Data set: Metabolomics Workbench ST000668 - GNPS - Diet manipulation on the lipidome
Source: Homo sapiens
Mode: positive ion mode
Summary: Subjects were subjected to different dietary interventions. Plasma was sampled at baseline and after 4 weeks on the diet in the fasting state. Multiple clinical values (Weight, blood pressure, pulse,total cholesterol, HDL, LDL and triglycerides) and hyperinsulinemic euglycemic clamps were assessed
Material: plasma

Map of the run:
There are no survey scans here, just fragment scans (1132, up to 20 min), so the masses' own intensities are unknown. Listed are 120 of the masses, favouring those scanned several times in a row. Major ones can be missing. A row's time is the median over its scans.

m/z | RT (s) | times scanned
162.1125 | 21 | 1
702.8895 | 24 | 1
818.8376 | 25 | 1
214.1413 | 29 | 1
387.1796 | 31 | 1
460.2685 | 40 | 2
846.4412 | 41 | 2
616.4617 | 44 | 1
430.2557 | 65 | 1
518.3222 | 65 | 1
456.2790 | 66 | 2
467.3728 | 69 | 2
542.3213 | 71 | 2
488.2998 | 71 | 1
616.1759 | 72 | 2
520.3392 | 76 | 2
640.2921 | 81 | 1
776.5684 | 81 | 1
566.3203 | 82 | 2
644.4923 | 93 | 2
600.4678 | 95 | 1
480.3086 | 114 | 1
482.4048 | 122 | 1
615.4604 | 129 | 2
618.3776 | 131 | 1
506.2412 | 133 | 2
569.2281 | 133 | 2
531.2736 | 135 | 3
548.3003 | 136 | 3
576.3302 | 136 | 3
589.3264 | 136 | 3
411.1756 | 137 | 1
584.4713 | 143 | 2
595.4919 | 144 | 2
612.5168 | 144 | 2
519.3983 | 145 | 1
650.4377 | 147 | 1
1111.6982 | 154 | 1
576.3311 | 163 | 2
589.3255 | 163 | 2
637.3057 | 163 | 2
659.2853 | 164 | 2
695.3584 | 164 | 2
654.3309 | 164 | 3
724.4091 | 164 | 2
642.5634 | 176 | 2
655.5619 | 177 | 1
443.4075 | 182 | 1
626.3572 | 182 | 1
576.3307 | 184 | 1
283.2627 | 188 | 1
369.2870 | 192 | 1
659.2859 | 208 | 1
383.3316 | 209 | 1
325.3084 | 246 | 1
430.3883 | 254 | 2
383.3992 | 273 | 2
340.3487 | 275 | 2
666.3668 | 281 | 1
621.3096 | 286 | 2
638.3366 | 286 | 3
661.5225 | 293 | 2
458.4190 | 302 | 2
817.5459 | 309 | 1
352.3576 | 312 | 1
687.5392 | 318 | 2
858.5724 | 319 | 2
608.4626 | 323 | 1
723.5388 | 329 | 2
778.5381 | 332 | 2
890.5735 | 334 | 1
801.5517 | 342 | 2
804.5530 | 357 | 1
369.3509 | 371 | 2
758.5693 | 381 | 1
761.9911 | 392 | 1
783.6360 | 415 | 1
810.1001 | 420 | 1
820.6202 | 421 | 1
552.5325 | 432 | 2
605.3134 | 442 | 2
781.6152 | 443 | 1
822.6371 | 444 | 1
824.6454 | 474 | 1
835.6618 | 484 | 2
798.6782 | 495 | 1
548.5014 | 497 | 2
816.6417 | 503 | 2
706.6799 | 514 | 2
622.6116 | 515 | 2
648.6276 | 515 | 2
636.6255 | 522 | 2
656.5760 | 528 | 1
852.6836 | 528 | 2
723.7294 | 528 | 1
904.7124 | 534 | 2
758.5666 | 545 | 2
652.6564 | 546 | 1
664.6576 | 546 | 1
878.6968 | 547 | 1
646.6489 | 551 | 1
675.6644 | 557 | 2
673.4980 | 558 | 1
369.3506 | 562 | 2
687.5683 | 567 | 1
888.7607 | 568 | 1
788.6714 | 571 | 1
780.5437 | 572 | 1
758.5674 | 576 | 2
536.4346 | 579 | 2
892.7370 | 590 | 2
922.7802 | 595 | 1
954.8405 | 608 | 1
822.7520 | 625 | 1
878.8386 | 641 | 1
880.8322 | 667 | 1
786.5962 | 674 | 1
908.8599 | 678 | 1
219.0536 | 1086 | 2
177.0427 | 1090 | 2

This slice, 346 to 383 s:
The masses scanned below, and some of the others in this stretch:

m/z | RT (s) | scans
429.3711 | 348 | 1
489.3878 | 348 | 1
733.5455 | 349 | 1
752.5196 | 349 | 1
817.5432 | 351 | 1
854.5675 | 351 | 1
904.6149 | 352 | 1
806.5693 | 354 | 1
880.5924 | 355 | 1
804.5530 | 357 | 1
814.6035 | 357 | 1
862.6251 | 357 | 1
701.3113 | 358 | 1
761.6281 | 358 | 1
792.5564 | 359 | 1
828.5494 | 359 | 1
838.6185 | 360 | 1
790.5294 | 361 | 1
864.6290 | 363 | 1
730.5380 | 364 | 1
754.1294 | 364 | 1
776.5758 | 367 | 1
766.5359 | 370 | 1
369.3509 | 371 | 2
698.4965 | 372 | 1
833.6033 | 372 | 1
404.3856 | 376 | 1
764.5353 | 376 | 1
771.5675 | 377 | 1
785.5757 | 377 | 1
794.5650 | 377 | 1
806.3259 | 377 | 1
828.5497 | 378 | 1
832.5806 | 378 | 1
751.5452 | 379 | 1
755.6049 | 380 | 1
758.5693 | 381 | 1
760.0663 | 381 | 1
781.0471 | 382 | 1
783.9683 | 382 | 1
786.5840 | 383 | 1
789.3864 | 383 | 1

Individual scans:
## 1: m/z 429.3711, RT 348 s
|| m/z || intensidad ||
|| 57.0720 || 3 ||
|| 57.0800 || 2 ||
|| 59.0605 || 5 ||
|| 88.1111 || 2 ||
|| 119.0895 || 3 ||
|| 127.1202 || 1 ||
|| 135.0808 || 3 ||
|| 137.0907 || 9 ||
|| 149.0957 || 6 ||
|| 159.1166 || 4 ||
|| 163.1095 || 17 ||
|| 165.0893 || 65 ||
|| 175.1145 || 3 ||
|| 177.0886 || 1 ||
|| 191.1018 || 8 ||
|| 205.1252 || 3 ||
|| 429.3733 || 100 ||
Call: Composition C29H49O2+; not identified further. A better scan would help confirm this.

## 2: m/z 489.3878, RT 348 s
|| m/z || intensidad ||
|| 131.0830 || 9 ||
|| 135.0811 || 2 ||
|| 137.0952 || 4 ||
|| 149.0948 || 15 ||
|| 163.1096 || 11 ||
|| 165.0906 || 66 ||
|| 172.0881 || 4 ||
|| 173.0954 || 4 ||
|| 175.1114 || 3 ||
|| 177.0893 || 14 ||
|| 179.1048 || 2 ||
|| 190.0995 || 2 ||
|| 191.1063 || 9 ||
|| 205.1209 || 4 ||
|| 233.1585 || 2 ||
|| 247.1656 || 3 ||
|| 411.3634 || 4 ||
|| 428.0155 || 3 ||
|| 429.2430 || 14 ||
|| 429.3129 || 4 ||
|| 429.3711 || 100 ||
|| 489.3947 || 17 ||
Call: Assigned product ions: 429.3711 C29H49O2+, 165.0906 C10H13O2+. Best ion formula, uncertain: C31H53O4+. Class: Prenol lipids.

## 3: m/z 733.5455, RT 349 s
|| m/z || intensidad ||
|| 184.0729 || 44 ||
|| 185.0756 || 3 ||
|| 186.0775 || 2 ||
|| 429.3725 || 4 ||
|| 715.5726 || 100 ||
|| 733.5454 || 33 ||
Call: Best ion formula, uncertain: C39H78N2O8P+. This ion alone may not settle the call. Much of the strong signal is not assigned to this ion.

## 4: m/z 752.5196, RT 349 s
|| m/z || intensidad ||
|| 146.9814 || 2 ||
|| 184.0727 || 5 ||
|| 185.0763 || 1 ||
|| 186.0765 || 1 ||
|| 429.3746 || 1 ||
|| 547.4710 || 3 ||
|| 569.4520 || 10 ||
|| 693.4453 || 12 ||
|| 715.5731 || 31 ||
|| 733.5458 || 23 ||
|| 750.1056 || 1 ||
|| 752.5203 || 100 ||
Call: Best ion formula, uncertain: C40H76NNaO8P+.

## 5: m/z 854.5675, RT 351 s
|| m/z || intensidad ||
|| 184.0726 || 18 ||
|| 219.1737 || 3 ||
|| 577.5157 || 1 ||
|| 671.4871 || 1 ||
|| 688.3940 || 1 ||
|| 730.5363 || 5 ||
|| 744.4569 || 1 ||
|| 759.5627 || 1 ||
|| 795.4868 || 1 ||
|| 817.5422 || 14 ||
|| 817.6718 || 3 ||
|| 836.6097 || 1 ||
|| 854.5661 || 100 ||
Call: phosphatidylcholine; PC 42:10; C50H80NO8P; [M+H]+.

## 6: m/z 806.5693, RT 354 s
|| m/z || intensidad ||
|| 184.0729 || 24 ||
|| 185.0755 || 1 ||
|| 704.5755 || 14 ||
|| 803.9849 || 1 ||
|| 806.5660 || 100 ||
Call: Assigned product ions: 704.5755 C43H79NO4P+, 184.0729 C5H15NO4P+. Composition C46H81NO8P+; not identified further.

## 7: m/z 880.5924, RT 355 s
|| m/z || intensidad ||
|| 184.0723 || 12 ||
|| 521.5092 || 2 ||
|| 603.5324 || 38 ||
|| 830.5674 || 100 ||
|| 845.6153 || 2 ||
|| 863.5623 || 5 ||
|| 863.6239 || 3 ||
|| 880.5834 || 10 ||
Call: Assigned ions: 863.5623 C45H84O13P+, 603.5324 C39H71O4+. Lipid: PI 36:2 (C45H83O13P, [M+NH4]+). Only the total of carbons and double bonds is known.

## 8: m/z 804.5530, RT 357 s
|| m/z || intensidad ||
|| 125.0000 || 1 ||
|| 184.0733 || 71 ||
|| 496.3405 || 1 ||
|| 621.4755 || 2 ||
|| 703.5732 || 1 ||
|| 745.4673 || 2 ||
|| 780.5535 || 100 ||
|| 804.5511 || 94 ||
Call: [M+H]+ of PC 38:7, C46H78NO8P (rule-based lipid annotation).

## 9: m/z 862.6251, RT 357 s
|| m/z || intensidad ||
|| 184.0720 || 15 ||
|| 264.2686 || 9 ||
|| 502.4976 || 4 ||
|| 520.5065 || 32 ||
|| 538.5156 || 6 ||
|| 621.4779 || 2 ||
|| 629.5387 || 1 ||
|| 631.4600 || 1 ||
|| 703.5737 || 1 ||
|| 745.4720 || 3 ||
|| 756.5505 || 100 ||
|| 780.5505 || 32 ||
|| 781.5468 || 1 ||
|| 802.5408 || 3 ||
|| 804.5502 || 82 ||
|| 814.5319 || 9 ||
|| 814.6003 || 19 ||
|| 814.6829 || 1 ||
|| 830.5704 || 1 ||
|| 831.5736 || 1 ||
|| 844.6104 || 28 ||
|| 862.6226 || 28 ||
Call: Ion C46H88NO13+, likely [M+H]+ of C46H87NO13; structure open. Class: Sphingolipids.

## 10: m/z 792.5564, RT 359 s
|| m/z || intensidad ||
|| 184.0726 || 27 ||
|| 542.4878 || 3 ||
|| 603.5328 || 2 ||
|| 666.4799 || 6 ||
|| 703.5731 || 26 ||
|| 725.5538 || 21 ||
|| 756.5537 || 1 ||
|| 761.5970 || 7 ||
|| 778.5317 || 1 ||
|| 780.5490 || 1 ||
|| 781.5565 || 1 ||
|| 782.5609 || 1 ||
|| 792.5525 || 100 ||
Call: Best ion formula, uncertain: C45H79NO8P+.

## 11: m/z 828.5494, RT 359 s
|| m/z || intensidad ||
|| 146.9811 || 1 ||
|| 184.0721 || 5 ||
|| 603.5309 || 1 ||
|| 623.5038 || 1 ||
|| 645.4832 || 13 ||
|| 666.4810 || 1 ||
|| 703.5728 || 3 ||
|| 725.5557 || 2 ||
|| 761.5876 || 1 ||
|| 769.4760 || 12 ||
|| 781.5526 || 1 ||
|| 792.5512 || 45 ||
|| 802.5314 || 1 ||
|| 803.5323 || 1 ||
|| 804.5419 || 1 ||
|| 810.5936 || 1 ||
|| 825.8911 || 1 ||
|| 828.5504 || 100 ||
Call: Best ion formula, uncertain: C46H80NNaO8P+.

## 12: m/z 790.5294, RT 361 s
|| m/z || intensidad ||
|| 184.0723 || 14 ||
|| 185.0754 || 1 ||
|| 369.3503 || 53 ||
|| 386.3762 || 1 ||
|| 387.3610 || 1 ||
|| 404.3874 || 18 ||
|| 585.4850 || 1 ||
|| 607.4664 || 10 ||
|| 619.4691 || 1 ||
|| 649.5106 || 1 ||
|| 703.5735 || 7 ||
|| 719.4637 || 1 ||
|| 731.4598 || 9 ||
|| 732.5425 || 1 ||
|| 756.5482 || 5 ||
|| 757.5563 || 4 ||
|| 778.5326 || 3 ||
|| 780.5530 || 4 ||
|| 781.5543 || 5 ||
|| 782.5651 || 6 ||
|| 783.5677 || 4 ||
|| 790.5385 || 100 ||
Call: Best ion formula, uncertain: C43H78NNaO8P+.

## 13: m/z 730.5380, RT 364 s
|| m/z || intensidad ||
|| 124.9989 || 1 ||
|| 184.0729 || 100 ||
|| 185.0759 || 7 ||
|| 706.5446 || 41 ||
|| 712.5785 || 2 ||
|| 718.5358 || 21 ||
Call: [M+H]+ of PC 32:2, C40H76NO8P (rule-based lipid annotation).

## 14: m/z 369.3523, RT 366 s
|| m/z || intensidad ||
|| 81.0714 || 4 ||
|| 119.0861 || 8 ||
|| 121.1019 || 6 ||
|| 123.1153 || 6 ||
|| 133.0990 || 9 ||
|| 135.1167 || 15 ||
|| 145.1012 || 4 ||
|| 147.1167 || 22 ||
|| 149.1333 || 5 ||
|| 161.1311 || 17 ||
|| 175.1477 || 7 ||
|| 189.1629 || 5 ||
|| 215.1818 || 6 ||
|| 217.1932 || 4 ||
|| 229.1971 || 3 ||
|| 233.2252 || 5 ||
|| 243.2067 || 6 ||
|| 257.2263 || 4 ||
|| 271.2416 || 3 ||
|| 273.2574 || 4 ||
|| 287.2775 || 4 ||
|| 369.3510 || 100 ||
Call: Fragment formulas: 147.1167 C11H15+, 135.1167 C10H15+. Ion C27H45+, likely [M+H-2H2O]+ of C27H48O2; structure open. Class: Steroids and steroid derivatives.
Possible structures for C27H48O2 [M+H-2H2O]+ (probability):
- 13% 5-beta-cholestan-3-beta,6-beta-diol, CC(C)CCCC(C)C1CCC2C3CC(O)C4CC(O)CCC4(C)C3CCC12C
- 6% CC(C)CCCC(C)C1CCC2C3CCC4CC(O)CC(O)C4(C)C3CCC12C
- 5% 5beta-cholestane-3alpha,7alpha-diol, CC(C)CCCC(C)C1CCC2C3C(O)CC4CC(O)CCC4(C)C3CCC12C
- 5% 5alpha-Hydroxycholesterol, CC(C)CCCC(C)C1CCC2C3CCC4(O)CC(O)CCC4(C)C3CCC12C
- 71% not listed

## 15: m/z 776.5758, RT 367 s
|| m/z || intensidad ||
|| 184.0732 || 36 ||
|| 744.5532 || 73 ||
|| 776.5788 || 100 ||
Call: Best ion formula, uncertain: C42H83NO9P+. A better scan would help confirm this.

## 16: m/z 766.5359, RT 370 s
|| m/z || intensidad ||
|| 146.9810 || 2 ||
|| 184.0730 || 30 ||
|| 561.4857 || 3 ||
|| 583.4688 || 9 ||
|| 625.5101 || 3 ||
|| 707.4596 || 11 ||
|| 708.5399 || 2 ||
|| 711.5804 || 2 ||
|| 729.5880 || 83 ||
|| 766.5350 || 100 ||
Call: Best ion formula, uncertain: C41H78NNaO8P+. A better scan would help confirm this.

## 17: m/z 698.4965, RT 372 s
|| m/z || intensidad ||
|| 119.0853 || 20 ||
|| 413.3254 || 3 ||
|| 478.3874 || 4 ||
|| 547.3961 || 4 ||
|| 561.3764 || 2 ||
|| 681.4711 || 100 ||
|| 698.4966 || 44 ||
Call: Assigned ions: 681.4711 C42H65O7+, 119.0853 C9H11+. Best ion formula, uncertain: C42H68NO7+.
Possible structures for C42H64O7 [M+NH4]+ (probability):
- 14% CCCCCCCCCCCCCCCCCC(=O)OCC(O)C1OC(c2ccc(C)c(C)c2)OC2COC(c3ccc(C)c(C)c3)OC21
- 86% not listed

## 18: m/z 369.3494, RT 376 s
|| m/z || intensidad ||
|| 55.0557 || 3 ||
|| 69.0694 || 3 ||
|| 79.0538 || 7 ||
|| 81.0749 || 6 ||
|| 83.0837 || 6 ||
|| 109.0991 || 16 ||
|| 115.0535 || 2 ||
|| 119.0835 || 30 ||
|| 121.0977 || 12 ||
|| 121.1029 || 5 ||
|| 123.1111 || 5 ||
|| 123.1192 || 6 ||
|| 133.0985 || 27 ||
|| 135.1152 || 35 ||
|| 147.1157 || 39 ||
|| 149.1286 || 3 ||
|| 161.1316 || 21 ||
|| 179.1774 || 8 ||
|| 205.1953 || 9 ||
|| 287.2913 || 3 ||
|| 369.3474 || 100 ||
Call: Low-mass fragments fit 115.0535 C9H7+, 79.0538 C6H7+, 69.0694 C5H9+.

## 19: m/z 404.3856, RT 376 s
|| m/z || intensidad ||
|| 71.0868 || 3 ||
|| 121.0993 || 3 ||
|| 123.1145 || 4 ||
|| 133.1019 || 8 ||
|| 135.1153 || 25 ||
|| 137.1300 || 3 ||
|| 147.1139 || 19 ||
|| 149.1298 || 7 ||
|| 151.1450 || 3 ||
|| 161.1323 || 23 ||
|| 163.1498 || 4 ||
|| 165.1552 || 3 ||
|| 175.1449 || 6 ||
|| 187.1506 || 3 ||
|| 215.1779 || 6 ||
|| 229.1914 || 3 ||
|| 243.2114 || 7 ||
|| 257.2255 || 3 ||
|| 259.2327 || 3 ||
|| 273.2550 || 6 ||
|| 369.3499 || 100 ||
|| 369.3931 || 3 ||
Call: Ranked ion formulas (unconfirmed): C27H50NO+, score 0.31. Precursor loses H2O + NH3 to 369.3499. Low-mass fragments fit 161.1323 C12H17+, 133.1019 C10H13+.

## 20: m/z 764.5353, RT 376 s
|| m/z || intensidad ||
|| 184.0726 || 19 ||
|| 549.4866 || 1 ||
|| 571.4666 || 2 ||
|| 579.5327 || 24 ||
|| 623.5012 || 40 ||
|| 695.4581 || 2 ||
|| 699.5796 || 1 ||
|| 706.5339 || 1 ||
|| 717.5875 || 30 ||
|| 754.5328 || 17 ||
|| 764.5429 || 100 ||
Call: Ion C40H79NO10P+, likely [M+H]+ of C40H78NO10P; structure open. Class: Glycerophospholipids. A better scan would help confirm this.

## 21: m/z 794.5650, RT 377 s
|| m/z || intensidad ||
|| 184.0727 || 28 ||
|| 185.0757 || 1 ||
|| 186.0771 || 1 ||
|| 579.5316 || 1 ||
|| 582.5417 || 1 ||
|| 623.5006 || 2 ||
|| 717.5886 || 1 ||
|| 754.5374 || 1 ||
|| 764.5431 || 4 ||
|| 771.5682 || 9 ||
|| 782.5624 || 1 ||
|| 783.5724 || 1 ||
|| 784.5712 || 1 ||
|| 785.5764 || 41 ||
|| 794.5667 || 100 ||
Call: Best ion formula, uncertain: C45H81NO8P+.

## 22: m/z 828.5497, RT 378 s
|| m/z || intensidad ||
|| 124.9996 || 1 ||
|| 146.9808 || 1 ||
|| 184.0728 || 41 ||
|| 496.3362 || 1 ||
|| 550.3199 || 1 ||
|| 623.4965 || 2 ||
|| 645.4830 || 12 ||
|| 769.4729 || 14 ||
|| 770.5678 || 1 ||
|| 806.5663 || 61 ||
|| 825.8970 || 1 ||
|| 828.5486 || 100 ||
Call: Best ion formula, uncertain: C46H80NNaO8P+. Class: Glycerophospholipids.

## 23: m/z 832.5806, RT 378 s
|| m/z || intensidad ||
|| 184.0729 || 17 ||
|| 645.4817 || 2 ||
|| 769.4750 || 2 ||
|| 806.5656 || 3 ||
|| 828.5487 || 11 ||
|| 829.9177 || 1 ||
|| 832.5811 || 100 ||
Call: Assigned ions: 806.5656 C46H81NO8P+, 645.4817 C36H70O7P+, 184.0729 C5H15NO4P+. Fragments are those of a phosphatidylcholine. Mass fits PC 40:7, C48H82NO8P, as [M+H]+.

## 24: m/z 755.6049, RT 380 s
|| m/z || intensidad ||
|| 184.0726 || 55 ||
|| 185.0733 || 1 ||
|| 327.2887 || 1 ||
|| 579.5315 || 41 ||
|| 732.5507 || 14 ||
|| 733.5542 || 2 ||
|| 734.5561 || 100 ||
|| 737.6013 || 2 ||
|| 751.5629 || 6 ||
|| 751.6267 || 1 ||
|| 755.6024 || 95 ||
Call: sphingomyelin; SM 38:3;O2; C43H83N2O6P; [M+H]+.

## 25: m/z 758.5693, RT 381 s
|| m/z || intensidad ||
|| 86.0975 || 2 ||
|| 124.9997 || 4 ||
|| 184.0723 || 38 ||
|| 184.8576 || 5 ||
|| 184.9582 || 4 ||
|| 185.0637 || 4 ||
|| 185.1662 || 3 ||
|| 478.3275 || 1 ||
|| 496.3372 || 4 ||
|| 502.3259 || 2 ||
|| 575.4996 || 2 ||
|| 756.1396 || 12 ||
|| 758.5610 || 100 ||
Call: Level 3: PC 34:2 | C42H80NO8P | [M+H]+.

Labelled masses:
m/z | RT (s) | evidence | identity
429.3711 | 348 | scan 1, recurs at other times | probably C29H49O2+ (perhaps background, or a peak's tail)
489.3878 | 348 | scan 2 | tentatively C31H53O4+
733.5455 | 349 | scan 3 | tentatively C39H78N2O8P+ (the spectrum may be mixed)
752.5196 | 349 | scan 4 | tentatively C40H76NNaO8P+
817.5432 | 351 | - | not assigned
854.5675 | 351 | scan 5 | PC 42:10, C50H80NO8P [M+H]+
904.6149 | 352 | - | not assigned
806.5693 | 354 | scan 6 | C46H81NO8P+
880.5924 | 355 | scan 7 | PI 36:2, C45H83O13P [M+NH4]+
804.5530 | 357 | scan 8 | PC 38:7, C46H78NO8P [M+H]+
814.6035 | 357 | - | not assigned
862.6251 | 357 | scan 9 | probably C46H87NO13 [M+H]+
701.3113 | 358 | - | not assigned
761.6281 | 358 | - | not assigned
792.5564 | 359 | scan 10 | tentatively C45H79NO8P+
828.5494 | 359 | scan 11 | tentatively C46H80NNaO8P+
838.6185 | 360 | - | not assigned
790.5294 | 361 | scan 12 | tentatively C43H78NNaO8P+
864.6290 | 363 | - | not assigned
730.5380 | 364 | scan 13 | PC 32:2, C40H76NO8P [M+H]+
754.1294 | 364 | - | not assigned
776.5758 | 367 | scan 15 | tentatively C42H83NO9P+
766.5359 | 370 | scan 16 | tentatively C41H78NNaO8P+
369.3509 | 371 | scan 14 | probably C27H48O2 [M+H-2H2O]+
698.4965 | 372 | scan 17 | tentatively C42H68NO7+
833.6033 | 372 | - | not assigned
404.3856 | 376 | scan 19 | not assigned
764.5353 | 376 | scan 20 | probably C40H78NO10P [M+H]+
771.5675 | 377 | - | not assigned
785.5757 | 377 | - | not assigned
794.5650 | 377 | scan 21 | tentatively C45H81NO8P+
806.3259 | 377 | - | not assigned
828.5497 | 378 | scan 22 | tentatively C46H80NNaO8P+
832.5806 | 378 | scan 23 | PC 40:7, C48H82NO8P [M+H]+
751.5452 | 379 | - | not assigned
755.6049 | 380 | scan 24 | SM 38:3;O2, C43H83N2O6P [M+H]+
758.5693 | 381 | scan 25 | PC 34:2, C42H80NO8P [M+H]+
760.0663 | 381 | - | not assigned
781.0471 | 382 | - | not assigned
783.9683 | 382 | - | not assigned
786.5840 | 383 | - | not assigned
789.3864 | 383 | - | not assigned